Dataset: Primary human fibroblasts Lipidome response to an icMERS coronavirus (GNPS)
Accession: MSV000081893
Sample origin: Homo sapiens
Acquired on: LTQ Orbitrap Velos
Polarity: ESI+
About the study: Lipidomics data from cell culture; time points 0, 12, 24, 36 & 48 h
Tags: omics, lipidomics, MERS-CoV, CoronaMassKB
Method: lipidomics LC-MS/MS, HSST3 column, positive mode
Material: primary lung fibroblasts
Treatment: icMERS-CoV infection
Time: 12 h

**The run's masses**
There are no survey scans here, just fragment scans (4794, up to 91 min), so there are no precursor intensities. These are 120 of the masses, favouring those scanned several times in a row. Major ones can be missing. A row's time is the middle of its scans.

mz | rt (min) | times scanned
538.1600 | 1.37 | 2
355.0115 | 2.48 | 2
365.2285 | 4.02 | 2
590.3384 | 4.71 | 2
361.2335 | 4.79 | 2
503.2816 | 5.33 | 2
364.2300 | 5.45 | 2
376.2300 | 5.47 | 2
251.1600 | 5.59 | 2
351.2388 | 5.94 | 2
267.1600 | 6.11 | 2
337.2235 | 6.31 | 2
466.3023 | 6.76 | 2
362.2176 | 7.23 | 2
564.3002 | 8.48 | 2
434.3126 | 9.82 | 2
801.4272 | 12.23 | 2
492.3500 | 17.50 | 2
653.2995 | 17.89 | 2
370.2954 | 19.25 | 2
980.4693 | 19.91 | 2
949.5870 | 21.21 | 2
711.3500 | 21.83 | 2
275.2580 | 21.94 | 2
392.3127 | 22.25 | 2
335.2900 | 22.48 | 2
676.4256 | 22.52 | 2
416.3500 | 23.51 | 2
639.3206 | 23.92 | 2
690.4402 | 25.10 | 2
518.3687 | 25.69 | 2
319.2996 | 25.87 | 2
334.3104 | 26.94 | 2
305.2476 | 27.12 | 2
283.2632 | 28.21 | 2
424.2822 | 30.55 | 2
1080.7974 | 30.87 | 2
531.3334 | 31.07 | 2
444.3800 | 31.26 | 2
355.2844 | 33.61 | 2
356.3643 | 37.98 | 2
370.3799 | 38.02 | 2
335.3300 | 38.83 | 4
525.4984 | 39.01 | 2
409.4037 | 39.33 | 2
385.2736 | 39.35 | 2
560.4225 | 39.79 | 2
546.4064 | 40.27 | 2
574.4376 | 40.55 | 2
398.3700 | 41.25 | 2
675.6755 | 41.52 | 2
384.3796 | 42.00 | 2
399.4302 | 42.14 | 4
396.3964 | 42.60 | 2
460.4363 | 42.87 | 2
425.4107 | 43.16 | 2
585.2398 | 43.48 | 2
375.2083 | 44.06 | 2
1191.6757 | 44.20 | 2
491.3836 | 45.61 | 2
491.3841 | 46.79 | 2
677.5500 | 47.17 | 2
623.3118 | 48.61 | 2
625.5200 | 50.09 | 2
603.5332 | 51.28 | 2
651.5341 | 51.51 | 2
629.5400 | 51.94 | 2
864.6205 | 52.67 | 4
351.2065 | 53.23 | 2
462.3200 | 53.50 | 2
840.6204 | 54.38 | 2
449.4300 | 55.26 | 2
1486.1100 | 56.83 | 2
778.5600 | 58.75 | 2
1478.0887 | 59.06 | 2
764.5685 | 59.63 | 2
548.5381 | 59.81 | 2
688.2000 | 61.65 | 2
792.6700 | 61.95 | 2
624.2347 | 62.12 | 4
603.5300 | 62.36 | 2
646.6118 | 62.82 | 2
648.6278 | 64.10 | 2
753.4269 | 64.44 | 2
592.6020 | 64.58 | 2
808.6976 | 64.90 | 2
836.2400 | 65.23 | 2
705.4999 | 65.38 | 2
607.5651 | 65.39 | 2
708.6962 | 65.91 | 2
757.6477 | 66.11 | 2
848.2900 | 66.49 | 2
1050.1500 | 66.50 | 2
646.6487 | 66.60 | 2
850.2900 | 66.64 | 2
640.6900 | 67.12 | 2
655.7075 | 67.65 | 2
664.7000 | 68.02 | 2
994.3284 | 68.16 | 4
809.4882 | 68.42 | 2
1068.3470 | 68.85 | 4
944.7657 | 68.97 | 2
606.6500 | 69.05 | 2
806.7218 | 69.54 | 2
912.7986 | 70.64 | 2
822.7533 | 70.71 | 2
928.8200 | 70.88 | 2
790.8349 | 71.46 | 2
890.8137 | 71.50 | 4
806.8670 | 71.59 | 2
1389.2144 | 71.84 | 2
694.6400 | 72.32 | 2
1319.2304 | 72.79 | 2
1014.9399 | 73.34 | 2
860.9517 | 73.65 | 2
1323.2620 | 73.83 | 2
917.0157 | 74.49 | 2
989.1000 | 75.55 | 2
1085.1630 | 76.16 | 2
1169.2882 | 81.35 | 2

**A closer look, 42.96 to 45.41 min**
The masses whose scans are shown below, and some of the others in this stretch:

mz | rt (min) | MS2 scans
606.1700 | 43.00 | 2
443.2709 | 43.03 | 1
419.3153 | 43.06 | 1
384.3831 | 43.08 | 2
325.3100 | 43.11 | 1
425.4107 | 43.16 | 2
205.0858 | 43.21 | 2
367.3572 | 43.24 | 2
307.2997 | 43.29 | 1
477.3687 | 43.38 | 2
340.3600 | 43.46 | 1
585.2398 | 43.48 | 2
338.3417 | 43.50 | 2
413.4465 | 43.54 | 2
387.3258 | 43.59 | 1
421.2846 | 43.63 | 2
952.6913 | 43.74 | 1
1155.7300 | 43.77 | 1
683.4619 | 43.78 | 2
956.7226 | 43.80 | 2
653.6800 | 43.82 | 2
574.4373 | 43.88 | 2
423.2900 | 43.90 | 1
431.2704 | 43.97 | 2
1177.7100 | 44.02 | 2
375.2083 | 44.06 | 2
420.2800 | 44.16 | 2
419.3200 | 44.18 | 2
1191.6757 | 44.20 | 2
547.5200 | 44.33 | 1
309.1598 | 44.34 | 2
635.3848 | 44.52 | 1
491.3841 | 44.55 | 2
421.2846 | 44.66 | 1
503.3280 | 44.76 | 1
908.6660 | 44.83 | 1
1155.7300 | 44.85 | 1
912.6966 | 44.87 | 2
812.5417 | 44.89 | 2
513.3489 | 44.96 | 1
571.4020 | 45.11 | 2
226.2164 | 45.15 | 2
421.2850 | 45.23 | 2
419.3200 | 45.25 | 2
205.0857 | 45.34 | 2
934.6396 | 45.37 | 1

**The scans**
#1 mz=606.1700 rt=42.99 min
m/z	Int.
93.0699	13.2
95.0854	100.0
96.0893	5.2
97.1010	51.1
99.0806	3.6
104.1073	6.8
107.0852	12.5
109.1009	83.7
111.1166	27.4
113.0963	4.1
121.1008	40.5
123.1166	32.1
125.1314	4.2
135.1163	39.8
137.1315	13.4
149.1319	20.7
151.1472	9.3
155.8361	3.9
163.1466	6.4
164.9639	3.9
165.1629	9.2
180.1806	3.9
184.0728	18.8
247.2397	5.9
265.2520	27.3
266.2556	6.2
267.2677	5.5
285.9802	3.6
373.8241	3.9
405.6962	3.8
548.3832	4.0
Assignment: Small ions: 149.1319 C11H17+, 135.1163 C10H15+, 123.1166 C9H15+, 121.1008 C9H13+, 111.1166 C8H15+, 109.1009 C8H13+, 107.0852 C8H11+, 104.1073 C5H14NO+, 97.1010 C7H13+, 95.0854 C7H11+, 93.0699 C7H9+.

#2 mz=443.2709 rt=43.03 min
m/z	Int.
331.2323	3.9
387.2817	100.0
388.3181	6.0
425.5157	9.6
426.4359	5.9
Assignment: Candidate ion formulas, none certain: C26H39N2O2S+ 0.08.

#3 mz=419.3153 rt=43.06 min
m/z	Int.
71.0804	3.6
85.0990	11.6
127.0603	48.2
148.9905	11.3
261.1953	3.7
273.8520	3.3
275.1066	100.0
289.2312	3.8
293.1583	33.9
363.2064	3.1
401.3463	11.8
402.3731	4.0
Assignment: The ion is C26H43O4+. This scan alone may not settle the call. Some main peaks are unassigned, so the spectrum may be mixed.

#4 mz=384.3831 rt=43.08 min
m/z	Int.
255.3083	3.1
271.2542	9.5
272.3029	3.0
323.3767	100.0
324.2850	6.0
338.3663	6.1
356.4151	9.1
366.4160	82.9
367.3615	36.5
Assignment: Ion formula probably C24H50NO2+.

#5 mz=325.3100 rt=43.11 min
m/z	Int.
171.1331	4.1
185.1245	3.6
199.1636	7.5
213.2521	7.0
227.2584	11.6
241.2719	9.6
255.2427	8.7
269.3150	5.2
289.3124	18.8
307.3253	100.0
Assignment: The ion is C21H41O2+. This scan alone may not settle the call. Some main peaks are unassigned, so the spectrum may be mixed.

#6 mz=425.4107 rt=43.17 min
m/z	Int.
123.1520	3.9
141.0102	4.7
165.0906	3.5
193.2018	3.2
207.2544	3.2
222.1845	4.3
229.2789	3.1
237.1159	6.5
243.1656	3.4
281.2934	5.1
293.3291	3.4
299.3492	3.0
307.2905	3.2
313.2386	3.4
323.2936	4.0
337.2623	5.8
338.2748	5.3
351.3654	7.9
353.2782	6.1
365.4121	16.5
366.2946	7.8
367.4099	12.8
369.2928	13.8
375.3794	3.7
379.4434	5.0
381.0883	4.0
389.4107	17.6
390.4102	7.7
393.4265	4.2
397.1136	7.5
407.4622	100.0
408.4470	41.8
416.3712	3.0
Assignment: Ion formula probably C26H53N2O2+. Another ion of the same compound would help confirm this.

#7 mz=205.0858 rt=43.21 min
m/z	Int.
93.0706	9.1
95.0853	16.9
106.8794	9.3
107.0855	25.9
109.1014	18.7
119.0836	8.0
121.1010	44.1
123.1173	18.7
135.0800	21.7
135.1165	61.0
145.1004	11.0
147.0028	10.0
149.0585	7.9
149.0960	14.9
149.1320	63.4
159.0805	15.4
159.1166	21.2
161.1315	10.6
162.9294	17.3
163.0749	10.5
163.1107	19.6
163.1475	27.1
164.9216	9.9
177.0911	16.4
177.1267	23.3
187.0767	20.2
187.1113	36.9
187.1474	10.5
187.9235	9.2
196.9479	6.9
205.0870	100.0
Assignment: The ion is C12H13O3+.

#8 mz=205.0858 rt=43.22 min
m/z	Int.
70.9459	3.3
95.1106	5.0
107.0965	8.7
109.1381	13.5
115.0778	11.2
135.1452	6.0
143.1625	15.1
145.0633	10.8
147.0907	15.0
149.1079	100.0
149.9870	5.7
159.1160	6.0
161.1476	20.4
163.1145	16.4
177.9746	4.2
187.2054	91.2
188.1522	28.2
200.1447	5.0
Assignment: The ion is C12H13O3+. This scan alone may not settle the call. Some main peaks are unassigned, so the spectrum may be mixed.

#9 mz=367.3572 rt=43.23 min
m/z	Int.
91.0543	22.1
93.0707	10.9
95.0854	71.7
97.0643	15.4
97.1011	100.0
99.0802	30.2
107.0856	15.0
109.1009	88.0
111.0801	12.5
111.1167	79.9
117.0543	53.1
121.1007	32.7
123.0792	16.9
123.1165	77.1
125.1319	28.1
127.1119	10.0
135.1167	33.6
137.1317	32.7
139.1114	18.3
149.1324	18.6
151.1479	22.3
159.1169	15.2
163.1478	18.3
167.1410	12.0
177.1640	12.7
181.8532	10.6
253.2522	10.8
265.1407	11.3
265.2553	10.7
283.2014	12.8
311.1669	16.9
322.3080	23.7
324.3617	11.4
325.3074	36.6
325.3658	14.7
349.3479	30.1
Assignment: Tentatively the lipid FA 24:1 (C24H46O2, [M+H]+). (p = 0.60).
Peaks:
- 91.0543: C7H7+
- 93.0707: C7H9+
- 95.0854: C7H11+
- 97.0643: C6H9O+
- 97.1011: C7H13+
- 99.0802: C6H11O+
- 107.0856: C8H11+
- 109.1009: C8H13+
- 111.0801: C7H11O+
- 111.1167: C8H15+
- 121.1007: C9H13+
- 123.0792: C8H11O+
- 123.1165: C9H15+
- 125.1319: C9H17+
- 127.1119: C8H15O+
- 135.1167: C10H15+
- 137.1317: C10H17+
- 139.1114: C9H15O+
- 149.1324: C11H17+
- 151.1479: C11H19+
- 163.1478: C12H19+
- 177.1640: C13H21+
- 253.2522: C17H33O+
- 325.3074: C21H41O2+ (C3H6 lost)
- 349.3479: C24H45O+ (H2O lost)

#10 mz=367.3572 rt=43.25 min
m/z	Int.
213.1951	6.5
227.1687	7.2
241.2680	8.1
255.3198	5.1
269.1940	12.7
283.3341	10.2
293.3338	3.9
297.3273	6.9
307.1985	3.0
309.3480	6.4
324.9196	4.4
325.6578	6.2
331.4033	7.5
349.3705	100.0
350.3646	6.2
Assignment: Ion formula probably C24H47O2+. Some main peaks are unassigned, so the spectrum may be mixed.

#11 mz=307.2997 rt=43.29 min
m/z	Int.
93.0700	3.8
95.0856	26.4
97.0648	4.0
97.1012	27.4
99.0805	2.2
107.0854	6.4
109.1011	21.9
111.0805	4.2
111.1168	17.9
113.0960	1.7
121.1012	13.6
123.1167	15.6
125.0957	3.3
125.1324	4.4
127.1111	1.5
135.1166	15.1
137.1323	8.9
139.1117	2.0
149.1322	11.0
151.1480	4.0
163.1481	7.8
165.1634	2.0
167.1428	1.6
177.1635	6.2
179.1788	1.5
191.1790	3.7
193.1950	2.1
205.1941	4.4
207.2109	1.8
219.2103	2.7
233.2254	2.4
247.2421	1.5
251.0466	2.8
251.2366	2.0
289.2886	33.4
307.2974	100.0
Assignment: The ion is C21H39O+. (p = 1.00).
Peaks:
- 93.0700: C7H9+
- 95.0856: C7H11+
- 97.0648: C6H9O+
- 97.1012: C7H13+
- 99.0805: C6H11O+
- 107.0854: C8H11+
- 109.1011: C8H13+
- 111.0805: C7H11O+
- 111.1168: C8H15+
- 113.0960: C7H13O+
- 121.1012: C9H13+
- 123.1167: C9H15+
- 125.0957: C8H13O+
- 125.1324: C9H17+
- 127.1111: C8H15O+
- 135.1166: C10H15+
- 137.1323: C10H17+
- 139.1117: C9H15O+
- 149.1322: C11H17+
- 151.1480: C11H19+
- 163.1481: C12H19+
- 165.1634: C12H21+
- 167.1428: C11H19O+
- 177.1635: C13H21+
- 179.1788: C13H23+
- 191.1790: C14H23+
- 193.1950: C14H25+
- 205.1941: C15H25+
- 207.2109: C15H27+
- 219.2103: C16H27+ (C5H12O lost)
- 233.2254: C17H29+ (C4H10O lost)
- 247.2421: C18H31+ (C3H8O lost)
- 251.2366: C17H31O+ (C4H8 lost)
- 289.2886: C21H37+ (H2O lost)
- 307.2974: C21H39O+ (precursor)

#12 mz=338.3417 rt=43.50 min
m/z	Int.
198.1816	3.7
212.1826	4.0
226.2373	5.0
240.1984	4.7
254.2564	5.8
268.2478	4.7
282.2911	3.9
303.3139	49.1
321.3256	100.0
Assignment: The ion is C22H44NO+. This scan alone may not settle the call. Some main peaks are unassigned, so the spectrum may be mixed.

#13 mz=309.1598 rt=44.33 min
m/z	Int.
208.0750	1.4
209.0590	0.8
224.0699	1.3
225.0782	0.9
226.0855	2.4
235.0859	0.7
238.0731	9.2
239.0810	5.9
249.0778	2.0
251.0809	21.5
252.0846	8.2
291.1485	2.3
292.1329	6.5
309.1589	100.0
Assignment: Likely formula C19H20N2O2 ([M+H]+, ion C19H21N2O2+). (p = 0.96). Likely class: Anthracenes.
Structure candidates for C19H20N2O2 [M+H]+, most likely first:
- 0.07 1-amino-4-(pentylamino)anthracene-9,10-dione, CCCCCNc1ccc(N)c2c1C(=O)c1ccccc1C2=O
- 0.05 CC(C)CCNc1ccc(N)c2c1C(=O)c1ccccc1C2=O (in silico)
- 0.88 none of these
Peaks:
- 208.0750: C14H10NO+
- 224.0699: C14H10NO2+ (C5H11N lost)
- 226.0855: C14H12NO2+ (C5H9N lost)
- 238.0731: C14H10N2O2+•
- 239.0810: C14H11N2O2+ (C5H10 lost)
- 251.0809: C15H11N2O2+ (C4H10 lost)
- 291.1485: C19H19N2O+ (H2O lost)
- 292.1329: C19H18NO2+ (NH3 lost)
- 309.1589: C19H21N2O2+ (precursor)

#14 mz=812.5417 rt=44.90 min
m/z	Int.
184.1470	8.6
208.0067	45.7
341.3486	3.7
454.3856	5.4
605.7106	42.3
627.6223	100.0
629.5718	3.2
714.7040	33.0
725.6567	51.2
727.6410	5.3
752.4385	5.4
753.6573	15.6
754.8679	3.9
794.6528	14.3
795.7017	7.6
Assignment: Ion formula probably C44H79NO10P+. Some main peaks are unassigned, so the spectrum may be mixed.

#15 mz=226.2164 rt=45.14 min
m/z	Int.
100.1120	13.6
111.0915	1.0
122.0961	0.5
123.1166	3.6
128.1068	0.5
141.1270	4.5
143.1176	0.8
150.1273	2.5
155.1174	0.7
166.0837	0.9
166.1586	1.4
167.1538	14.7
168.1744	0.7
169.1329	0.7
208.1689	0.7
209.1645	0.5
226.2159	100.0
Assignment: Ion formula probably C14H28NO+. This spectrum alone may not be enough to confirm it. (p = 0.83).
Peaks:
- 100.1120: C6H14N+
- 123.1166: C9H15+
- 141.1270: C9H17O+ (C5H11N lost)
- 166.1586: C11H20N+ (C3H8O lost)
- 168.1744: C11H22N+ (C3H6O lost)
- 226.2159: C14H28NO+ (precursor)

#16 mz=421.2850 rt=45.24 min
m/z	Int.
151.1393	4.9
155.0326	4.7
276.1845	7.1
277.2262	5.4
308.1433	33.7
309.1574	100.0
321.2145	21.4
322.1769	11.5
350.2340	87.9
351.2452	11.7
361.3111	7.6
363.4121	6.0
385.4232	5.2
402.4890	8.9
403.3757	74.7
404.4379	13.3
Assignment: Likely formula C27H36N2O2 ([M+H]+, ion C27H37N2O2+). (p = 0.85).
Structure candidates for C27H38N2O3 [M+H-H2O]+, most likely first:
- 0.12 Veledimex, CCCC(N(NC(=O)c1cccc(OC)c1CC)C(=O)c1cc(C)cc(C)c1)C(C)(C)C
- 0.88 none of these
Peaks:
- 277.2262: C17H29N2O+
- 309.1574: C19H21N2O2+
- 350.2340: C23H30N2O+•

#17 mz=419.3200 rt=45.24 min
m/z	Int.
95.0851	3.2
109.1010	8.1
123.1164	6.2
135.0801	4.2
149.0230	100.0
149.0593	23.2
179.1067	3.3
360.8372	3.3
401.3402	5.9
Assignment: Small ions: 123.1164 C9H15+, 109.1010 C8H13+. Candidate ion formulas, none certain: C23H47O4S+ 0.12.

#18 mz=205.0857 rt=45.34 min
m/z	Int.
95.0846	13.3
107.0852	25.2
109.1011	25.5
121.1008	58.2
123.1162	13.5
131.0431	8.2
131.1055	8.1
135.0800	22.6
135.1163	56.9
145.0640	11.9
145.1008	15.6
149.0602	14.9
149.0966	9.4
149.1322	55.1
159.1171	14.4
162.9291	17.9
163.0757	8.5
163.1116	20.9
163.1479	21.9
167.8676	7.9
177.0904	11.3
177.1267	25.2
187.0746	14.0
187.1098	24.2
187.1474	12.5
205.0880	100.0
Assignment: The ion is C12H13O3+.

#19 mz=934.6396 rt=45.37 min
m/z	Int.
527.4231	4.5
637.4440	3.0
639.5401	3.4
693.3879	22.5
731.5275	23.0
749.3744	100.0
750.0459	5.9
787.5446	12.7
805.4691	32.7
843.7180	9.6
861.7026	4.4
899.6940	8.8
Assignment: Ion formula probably C56H88NO10+. This scan alone may not settle the call. Some main peaks are unassigned, so the spectrum may be mixed.

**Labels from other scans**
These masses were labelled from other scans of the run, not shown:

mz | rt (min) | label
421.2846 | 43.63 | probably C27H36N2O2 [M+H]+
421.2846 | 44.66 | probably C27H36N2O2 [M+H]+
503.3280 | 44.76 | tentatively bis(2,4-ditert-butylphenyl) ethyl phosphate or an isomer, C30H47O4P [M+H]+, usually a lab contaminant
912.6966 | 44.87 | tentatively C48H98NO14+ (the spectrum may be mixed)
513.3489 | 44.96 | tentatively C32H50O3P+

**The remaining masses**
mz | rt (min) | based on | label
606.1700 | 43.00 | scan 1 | unknown
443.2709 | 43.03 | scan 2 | unknown
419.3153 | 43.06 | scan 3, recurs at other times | probably C26H43O4+ (the spectrum may be mixed) (perhaps background, or a peak's tail)
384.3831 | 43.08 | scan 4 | tentatively C24H50NO2+
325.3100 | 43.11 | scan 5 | probably C21H41O2+ (the spectrum may be mixed)
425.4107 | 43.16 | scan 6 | tentatively C26H53N2O2+
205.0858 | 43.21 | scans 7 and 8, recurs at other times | probably C12H13O3+ (perhaps background, or a peak's tail)
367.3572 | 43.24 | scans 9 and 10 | tentatively FA 24:1, C24H46O2 [M+H]+
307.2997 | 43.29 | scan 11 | C21H39O+
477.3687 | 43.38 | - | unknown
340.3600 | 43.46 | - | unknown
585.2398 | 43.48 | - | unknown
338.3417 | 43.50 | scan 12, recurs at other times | probably C22H44NO+ (the spectrum may be mixed) (perhaps background, or a peak's tail)
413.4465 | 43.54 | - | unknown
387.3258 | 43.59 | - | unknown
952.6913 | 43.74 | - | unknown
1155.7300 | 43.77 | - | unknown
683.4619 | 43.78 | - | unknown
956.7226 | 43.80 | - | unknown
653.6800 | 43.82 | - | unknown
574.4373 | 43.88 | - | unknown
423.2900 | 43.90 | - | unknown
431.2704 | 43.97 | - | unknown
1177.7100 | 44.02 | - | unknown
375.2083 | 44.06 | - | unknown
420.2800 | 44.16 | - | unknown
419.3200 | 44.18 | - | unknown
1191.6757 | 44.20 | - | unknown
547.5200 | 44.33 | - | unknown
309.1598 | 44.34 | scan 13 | probably C19H20N2O2 [M+H]+
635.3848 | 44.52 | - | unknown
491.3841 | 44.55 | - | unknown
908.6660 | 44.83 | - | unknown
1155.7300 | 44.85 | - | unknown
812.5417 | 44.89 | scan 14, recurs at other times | tentatively C44H79NO10P+ (the spectrum may be mixed) (perhaps background, or a peak's tail)
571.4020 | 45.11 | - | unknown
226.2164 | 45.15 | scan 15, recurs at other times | tentatively C14H28NO+ (perhaps background, or a peak's tail)
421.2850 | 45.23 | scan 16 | probably C27H36N2O2 [M+H]+
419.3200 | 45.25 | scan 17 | unknown
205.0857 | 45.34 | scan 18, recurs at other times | probably C12H13O3+ (perhaps background, or a peak's tail)
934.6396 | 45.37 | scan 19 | tentatively C56H88NO10+ (the spectrum may be mixed)